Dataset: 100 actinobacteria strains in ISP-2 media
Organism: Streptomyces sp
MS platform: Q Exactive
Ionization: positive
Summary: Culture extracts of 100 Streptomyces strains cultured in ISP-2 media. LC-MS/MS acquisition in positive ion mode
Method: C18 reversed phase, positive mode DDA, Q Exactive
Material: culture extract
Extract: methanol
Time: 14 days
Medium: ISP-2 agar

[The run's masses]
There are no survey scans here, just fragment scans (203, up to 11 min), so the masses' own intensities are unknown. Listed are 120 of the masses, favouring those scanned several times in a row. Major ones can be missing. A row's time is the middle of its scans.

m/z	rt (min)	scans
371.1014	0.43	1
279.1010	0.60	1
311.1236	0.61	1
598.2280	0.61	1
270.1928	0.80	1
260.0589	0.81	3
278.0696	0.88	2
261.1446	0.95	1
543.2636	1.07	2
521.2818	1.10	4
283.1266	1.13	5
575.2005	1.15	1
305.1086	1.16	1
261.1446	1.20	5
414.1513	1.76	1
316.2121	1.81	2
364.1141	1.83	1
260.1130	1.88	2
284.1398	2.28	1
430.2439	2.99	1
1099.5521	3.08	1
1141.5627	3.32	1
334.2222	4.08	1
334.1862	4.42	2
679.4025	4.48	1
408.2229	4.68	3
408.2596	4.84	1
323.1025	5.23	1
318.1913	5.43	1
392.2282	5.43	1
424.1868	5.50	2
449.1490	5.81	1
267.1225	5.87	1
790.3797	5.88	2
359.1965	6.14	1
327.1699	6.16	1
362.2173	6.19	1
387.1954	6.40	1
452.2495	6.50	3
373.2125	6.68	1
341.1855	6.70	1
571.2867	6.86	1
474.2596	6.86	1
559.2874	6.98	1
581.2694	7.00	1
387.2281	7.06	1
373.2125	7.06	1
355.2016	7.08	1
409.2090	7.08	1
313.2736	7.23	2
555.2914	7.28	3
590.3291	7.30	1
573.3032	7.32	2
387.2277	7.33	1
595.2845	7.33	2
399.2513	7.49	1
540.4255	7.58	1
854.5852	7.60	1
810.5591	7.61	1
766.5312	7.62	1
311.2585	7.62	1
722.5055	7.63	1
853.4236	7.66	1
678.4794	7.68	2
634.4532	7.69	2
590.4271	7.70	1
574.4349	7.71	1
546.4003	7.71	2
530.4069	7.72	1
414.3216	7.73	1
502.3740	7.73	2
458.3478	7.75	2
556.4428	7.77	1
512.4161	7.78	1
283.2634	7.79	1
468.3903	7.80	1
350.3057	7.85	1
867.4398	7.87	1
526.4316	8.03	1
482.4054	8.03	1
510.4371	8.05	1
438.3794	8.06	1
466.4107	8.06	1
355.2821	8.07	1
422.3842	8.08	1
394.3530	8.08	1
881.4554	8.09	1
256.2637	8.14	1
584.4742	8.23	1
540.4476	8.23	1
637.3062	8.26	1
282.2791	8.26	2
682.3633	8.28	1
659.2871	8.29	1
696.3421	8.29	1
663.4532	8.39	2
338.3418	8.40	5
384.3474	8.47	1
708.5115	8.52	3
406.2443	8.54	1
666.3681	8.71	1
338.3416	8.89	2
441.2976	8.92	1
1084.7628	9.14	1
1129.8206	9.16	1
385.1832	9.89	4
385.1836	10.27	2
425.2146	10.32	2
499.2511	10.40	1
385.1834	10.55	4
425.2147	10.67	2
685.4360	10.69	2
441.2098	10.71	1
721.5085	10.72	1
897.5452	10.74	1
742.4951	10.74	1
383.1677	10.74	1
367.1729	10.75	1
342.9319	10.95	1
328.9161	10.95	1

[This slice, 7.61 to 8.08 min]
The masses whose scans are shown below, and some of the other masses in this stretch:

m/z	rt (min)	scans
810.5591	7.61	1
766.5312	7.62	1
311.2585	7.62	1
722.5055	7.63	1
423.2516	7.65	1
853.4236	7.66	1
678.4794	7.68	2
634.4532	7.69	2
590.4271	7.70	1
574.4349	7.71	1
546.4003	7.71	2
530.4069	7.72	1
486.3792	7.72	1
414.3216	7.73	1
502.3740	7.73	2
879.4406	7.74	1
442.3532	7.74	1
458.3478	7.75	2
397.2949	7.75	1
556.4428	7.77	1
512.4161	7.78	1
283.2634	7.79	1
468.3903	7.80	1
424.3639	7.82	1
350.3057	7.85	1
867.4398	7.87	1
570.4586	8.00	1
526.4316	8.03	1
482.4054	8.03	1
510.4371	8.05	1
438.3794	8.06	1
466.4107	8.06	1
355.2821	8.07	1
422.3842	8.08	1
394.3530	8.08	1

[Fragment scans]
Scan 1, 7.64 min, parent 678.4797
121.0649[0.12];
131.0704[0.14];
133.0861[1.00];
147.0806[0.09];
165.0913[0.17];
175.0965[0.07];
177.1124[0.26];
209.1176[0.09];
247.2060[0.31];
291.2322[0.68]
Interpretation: Tentatively CCCCCCCCCc1ccc(OCCOCCOCCOCCOCCOCCOCCOCCOCCOCCO)cc1 or a related isomer (C35H64O11, [M+NH4]+).
Structure candidates for C35H64O11 [M+NH4]+, most likely first:
  CCCCCCCCCc1ccc(OCCOCCOCCOCCOCCOCCOCCOCCOCCOCCO)cc1 (34%)
  CC(C)CC(C)CC(C)c1ccc(OCCOCCOCCOCCOCCOCCOCCOCCOCCOCCO)cc1 (6%)
  CCC(C)CCC(CC)c1ccc(OCCOCCOCCOCCOCCOCCOCCOCCOCCOCCO)cc1 (6%)
  CCCCCCC(C)(C)c1ccc(OCCOCCOCCOCCOCCOCCOCCOCCOCCOCCO)cc1 (4%)
  CC(C)CCCCCCc1ccc(OCCOCCOCCOCCOCCOCCOCCOCCOCCOCCO)cc1 (3%)
  other (47%)
Fragment ions:
  291.2322: C19H31O2+
  247.2060: C17H27O+
  209.1176: C12H17O3+
  177.1124: C8H17O4+
  175.0965: C8H15O4+
  165.0913: C10H13O2+
  147.0806: C10H11O+
  133.0861: C6H13O3+
  131.0704: C6H11O3+
  121.0649: C8H9O+

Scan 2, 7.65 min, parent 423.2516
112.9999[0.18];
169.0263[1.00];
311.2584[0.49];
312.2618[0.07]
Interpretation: C20H40O7P+; most likely C20H39O7P as [M+H]+. No structure assigned.
Structure candidates for C20H39O7P [M+H]+, most likely first:
  CCCCCCC=CCCCCCCCC(=O)OCC(O)COP(=O)(O)OC (in silico) (18%)
  other (82%)
Fragment ions:
  311.2584: C19H35O3+
  169.0263: C4H10O5P+
  112.9999: CH6O4P+

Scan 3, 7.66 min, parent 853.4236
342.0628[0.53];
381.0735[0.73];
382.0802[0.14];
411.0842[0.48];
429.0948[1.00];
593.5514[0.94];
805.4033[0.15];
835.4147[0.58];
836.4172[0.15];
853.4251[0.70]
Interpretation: Mass differences fit H2O to 835.4147. No formula scored well. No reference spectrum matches.

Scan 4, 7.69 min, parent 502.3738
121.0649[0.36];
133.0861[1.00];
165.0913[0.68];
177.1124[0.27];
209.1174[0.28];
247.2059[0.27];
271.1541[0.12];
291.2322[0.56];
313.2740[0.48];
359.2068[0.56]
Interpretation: Tentatively CCCCCCCCCc1ccc(OCCOCCOCCOCCOCCOCCO)cc1 or a related isomer (C27H48O7, [M+NH4]+). Likely class: Benzene and substituted derivatives.
Structure candidates for C27H48O7 [M+NH4]+, most likely first:
  CCCCCCCCCc1ccc(OCCOCCOCCOCCOCCOCCO)cc1 (37%)
  CCCCCCC(C)(C)c1ccc(OCCOCCOCCOCCOCCOCCO)cc1 (29%)
  CCC(C)CCC(CC)c1ccc(OCCOCCOCCOCCOCCOCCO)cc1 (4%)
  other (30%)
Fragment ions:
  359.2068: C18H31O7+
  313.2740: C19H37O3+
  271.1541: C14H23O5+
  247.2059: C17H27O+
  209.1174: C12H17O3+
  165.0913: C10H13O2+
  121.0649: C8H9O+

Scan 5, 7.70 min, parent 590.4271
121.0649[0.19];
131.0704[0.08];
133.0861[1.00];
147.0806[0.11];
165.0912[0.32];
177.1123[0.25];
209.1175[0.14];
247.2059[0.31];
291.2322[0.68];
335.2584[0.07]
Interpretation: Tentatively CCCCCCCCCc1ccc(OCCOCCOCCOCCOCCOCCOCCOCCO)cc1 or a related isomer (C31H56O9, [M+NH4]+).
Structure candidates for C31H56O9 [M+NH4]+, most likely first:
  CCCCCCCCCc1ccc(OCCOCCOCCOCCOCCOCCOCCOCCO)cc1 (32%)
  CCCCCCC(C)(C)c1ccc(OCCOCCOCCOCCOCCOCCOCCOCCO)cc1 (6%)
  CCC(C)CCC(CC)c1ccc(OCCOCCOCCOCCOCCOCCOCCOCCO)cc1 (4%)
  CCCCC(CCCC)c1ccc(OCCOCCOCCOCCOCCOCCOCCOCCO)cc1 (4%)
  CCCCCC(C)(CC)c1ccc(OCCOCCOCCOCCOCCOCCOCCOCCO)cc1 (3%)
  other (51%)
Fragment ions:
  291.2322: C19H31O2+
  247.2059: C17H27O+
  209.1175: C12H17O3+
  165.0912: C10H13O2+
  147.0806: C10H11O+
  131.0704: C6H11O3+
  121.0649: C8H9O+

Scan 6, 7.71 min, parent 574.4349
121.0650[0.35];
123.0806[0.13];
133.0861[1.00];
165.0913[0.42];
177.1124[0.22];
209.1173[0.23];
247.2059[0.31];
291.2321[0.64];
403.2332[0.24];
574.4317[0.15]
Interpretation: Ion formula probably C31H60NO8+. The call may need more than this one scan.
Fragment ions:
  574.4317: precursor
  403.2332: C20H35O8+
  291.2321: C19H31O2+
  247.2059: C17H27O+
  209.1173: C12H17O3+
  165.0913: C10H13O2+
  121.0650: C8H9O+

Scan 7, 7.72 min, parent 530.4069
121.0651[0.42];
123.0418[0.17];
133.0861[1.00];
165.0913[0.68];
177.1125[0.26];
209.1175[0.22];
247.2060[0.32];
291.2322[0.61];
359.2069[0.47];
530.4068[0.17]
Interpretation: Fragments with one fitting formula: 133.0861 C6H13O3+, 121.0651 C8H9O+. No formula scored well. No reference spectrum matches.

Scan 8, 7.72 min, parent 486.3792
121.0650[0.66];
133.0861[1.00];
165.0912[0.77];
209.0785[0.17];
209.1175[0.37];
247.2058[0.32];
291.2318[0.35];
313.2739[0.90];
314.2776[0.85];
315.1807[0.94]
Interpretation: Ion formula probably C27H52NO6+.
Fragment ions:
  315.1807: C16H27O6+
  313.2739: C19H37O3+
  247.2058: C17H27O+
  209.1175: C12H17O3+
  165.0912: C10H13O2+
  121.0650: C8H9O+

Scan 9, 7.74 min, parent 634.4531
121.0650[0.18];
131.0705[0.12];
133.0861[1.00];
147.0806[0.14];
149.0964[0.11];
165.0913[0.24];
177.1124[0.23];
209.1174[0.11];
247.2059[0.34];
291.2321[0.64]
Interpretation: [M+NH4]+ of C33H60O10; best candidate, uncertain: Nonoxynol-9, CCCCCCCCCc1ccc(OCCOCCOCCOCCOCCOCCOCCOCCOCCO)cc1. Likely class: Phenol ethers.
Structure candidates for C33H60O10 [M+NH4]+, most likely first:
  Nonoxynol-9, CCCCCCCCCc1ccc(OCCOCCOCCOCCOCCOCCOCCOCCOCCO)cc1 (64%)
  CCC(C)CC(C)(CC)c1ccc(OCCOCCOCCOCCOCCOCCOCCOCCOCCO)cc1 (6%)
  CCC(C)CCC(CC)c1ccc(OCCOCCOCCOCCOCCOCCOCCOCCOCCO)cc1 (5%)
  CCCCCCC(C)(C)c1ccc(OCCOCCOCCOCCOCCOCCOCCOCCOCCO)cc1 (4%)
  other (21%)
Fragment ions:
  291.2321: C19H31O2+
  247.2059: C17H27O+
  209.1174: C12H17O3+
  177.1124: C8H17O4+
  165.0913: C10H13O2+
  149.0964: C10H13O+
  147.0806: C10H11O+
  133.0861: C6H13O3+
  131.0705: C6H11O3+
  121.0650: C8H9O+

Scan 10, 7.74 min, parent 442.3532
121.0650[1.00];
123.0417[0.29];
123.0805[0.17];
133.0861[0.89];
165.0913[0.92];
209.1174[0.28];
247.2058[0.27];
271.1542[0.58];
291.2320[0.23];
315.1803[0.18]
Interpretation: C25H48NO5+; most likely C25H44O5 as [M+NH4]+. No structure assigned.
Fragment ions:
  271.1542: C14H23O5+
  209.1174: C12H17O3+
  165.0913: C10H13O2+
  121.0650: C8H9O+

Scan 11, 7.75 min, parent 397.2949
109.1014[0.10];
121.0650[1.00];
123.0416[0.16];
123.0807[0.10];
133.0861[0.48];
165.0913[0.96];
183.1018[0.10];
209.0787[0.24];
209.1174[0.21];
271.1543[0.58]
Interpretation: C23H41O5+; most likely C23H40O5 as [M+H]+. No structure assigned.
Structure candidates for C23H40O5 [M+H]+, most likely first:
  nonoxynol 4, CCCCCCCCCc1ccc(OCCOCCOCCOCCO)cc1 (8%)
  CCCCCCC(C)(C)c1ccc(OCCOCCOCCOCCO)cc1 (6%)
  other (86%)
Fragment ions:
  271.1543: C14H23O5+
  209.1174: C12H17O3+
  183.1018: C10H15O3+
  165.0913: C10H13O2+
  121.0650: C8H9O+
  109.1014: C8H13+

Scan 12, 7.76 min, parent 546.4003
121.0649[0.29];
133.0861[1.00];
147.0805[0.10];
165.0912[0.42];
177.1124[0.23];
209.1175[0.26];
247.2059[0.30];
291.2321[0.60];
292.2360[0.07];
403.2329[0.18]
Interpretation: Tentatively CCCCCCCCCc1ccc(OCCOCCOCCOCCOCCOCCOCCO)cc1 or a related isomer (C29H52O8, [M+NH4]+).
Structure candidates for C29H52O8 [M+NH4]+, most likely first:
  CCCCCCCCCc1ccc(OCCOCCOCCOCCOCCOCCOCCO)cc1 (21%)
  CCCCCCC(C)(C)c1ccc(OCCOCCOCCOCCOCCOCCOCCO)cc1 (17%)
  other (62%)
Fragment ions:
  403.2329: C20H35O8+
  291.2321: C19H31O2+
  247.2059: C17H27O+
  209.1175: C12H17O3+
  165.0912: C10H13O2+
  147.0805: C10H11O+
  121.0649: C8H9O+

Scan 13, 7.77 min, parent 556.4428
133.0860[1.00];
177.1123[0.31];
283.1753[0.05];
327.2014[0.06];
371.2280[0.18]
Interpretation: Tentatively Octaethylene glycol monododecyl ether, CCCCCCCCCCCCOCCOCCOCCOCCOCCOCCOCCOCCO or a related isomer (C28H58O9, [M+NH4]+).
Fragment ions:
  371.2280: C16H35O9+
  327.2014: C14H31O8+
  283.1753: C12H27O7+
  177.1123: C8H17O4+
  133.0860: C6H13O3+

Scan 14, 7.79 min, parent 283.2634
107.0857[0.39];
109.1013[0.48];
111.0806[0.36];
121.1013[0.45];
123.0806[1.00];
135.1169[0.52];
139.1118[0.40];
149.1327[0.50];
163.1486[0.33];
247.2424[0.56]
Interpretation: C18H35O2+; most likely C18H34O2 as [M+H]+. No structure assigned.
Fragment ions:
  247.2424: C18H31+ (2 H2O lost)
  149.1327: C11H17+
  139.1118: C9H15O+
  135.1169: C10H15+
  121.1013: C9H13+
  111.0806: C7H11O+
  109.1013: C8H13+
  107.0857: C8H11+

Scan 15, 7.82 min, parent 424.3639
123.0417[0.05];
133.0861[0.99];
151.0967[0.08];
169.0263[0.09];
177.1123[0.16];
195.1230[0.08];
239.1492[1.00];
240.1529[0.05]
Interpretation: Likely Laureth-5, CCCCCCCCCCCCOCCOCCOCCOCCOCCO or a close isomer (C22H46O6, [M+NH4]+).
Structure candidates for C22H46O6 [M+NH4]+, most likely first:
  Laureth-5, CCCCCCCCCCCCOCCOCCOCCOCCOCCO (44%)
  CCCCCCCCCCC(C)OCCOCCOCCOCCOCCO (17%)
  CCCCCCCCCC(CC)OCCOCCOCCOCCOCCO (4%)
  CCCCCCCC(CCCC)OCCOCCOCCOCCOCCO (3%)
  other (32%)
Fragment ions:
  239.1492: C10H23O6+
  195.1230: C8H19O5+
  151.0967: C6H15O4+

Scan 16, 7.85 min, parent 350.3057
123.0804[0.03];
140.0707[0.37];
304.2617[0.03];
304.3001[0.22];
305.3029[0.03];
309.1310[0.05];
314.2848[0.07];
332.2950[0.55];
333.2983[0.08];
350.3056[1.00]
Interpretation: C22H40NO2+; most likely C22H39NO2 as [M+H]+. No structure assigned.
Fragment ions:
  350.3056: precursor
  332.2950: C22H38NO+ (H2O lost)
  314.2848: C22H36N+ (2 H2O lost)
  304.3001: C21H38N+ (CH2O2 lost)
  140.0707: C7H10NO2+

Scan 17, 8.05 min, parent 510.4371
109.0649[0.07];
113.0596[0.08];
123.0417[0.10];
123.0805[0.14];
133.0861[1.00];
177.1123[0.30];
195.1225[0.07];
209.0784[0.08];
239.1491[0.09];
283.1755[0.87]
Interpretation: C27H60NO7+; most likely C27H56O7 as [M+NH4]+. No structure assigned.
Structure candidates for C27H56O7 [M+NH4]+, most likely first:
  CCCCCCCCCCCCCCCOCCOCCOCCOCCOCCOCCO (33%)
  CCCCCCCCCCCCCC(C)OCCOCCOCCOCCOCCOCCO (in silico) (6%)
  other (61%)
Fragment ions:
  283.1755: C12H27O7+
  239.1491: C10H23O6+
  195.1225: C8H19O5+
  113.0596: C6H9O2+
  109.0649: C7H9O+

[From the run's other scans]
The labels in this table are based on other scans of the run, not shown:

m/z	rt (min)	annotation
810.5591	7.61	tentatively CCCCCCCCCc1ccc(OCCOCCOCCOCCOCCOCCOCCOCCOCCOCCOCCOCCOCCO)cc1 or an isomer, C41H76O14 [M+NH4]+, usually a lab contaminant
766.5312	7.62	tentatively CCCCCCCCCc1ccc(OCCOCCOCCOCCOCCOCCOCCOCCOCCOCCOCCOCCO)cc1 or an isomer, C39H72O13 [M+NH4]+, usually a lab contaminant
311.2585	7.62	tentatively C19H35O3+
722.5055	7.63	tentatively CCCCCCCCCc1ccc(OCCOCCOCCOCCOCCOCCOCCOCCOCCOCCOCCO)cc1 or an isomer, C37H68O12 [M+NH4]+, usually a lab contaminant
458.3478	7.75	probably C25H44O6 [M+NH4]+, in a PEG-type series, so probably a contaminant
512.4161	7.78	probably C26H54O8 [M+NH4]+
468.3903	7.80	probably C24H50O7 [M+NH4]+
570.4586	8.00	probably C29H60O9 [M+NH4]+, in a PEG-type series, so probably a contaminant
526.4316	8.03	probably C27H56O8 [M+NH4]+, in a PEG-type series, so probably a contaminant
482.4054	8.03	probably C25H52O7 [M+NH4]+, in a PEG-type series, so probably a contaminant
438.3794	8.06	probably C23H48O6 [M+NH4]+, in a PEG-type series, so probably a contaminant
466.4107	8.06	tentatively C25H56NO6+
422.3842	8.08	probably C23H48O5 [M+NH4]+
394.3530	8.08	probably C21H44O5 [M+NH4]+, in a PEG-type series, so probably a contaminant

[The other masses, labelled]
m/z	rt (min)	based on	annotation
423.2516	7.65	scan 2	probably C20H39O7P [M+H]+
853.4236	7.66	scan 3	unassigned
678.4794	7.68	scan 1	tentatively CCCCCCCCCc1ccc(OCCOCCOCCOCCOCCOCCOCCOCCOCCOCCO)cc1 or an isomer, C35H64O11 [M+NH4]+, usually a lab contaminant
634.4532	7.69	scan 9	tentatively Nonoxynol-9, C33H60O10 [M+NH4]+, usually a lab contaminant
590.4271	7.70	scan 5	tentatively CCCCCCCCCc1ccc(OCCOCCOCCOCCOCCOCCOCCOCCO)cc1 or an isomer, C31H56O9 [M+NH4]+, usually a lab contaminant
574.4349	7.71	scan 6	tentatively C31H60NO8+
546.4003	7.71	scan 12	tentatively CCCCCCCCCc1ccc(OCCOCCOCCOCCOCCOCCOCCO)cc1 or an isomer, C29H52O8 [M+NH4]+, usually a lab contaminant
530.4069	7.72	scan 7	unassigned
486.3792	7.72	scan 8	tentatively C27H52NO6+
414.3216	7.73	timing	probably [M+NH4]+ of the molecule that gives 397.2949 (C23H40O5)
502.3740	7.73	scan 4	tentatively CCCCCCCCCc1ccc(OCCOCCOCCOCCOCCOCCO)cc1 or an isomer, C27H48O7 [M+NH4]+, usually a lab contaminant
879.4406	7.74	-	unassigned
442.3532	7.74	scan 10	probably C25H44O5 [M+NH4]+
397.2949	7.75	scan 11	probably C23H40O5 [M+H]+
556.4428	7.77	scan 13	tentatively Octaethylene glycol monododecyl ether or an isomer, C28H58O9 [M+NH4]+, usually a lab contaminant
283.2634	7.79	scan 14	probably C18H34O2 [M+H]+
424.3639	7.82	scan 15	likely Laureth-5 or an isomer, C22H46O6 [M+NH4]+, usually a lab contaminant
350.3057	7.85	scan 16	probably C22H39NO2 [M+H]+
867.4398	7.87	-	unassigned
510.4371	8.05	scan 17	probably C27H56O7 [M+NH4]+
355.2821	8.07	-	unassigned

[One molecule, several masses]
- At 7.75 min, 2 masses probably come from one molecule, C23H40O5: 397.2949 [M+H]+ and 414.3216 [M+NH4]+.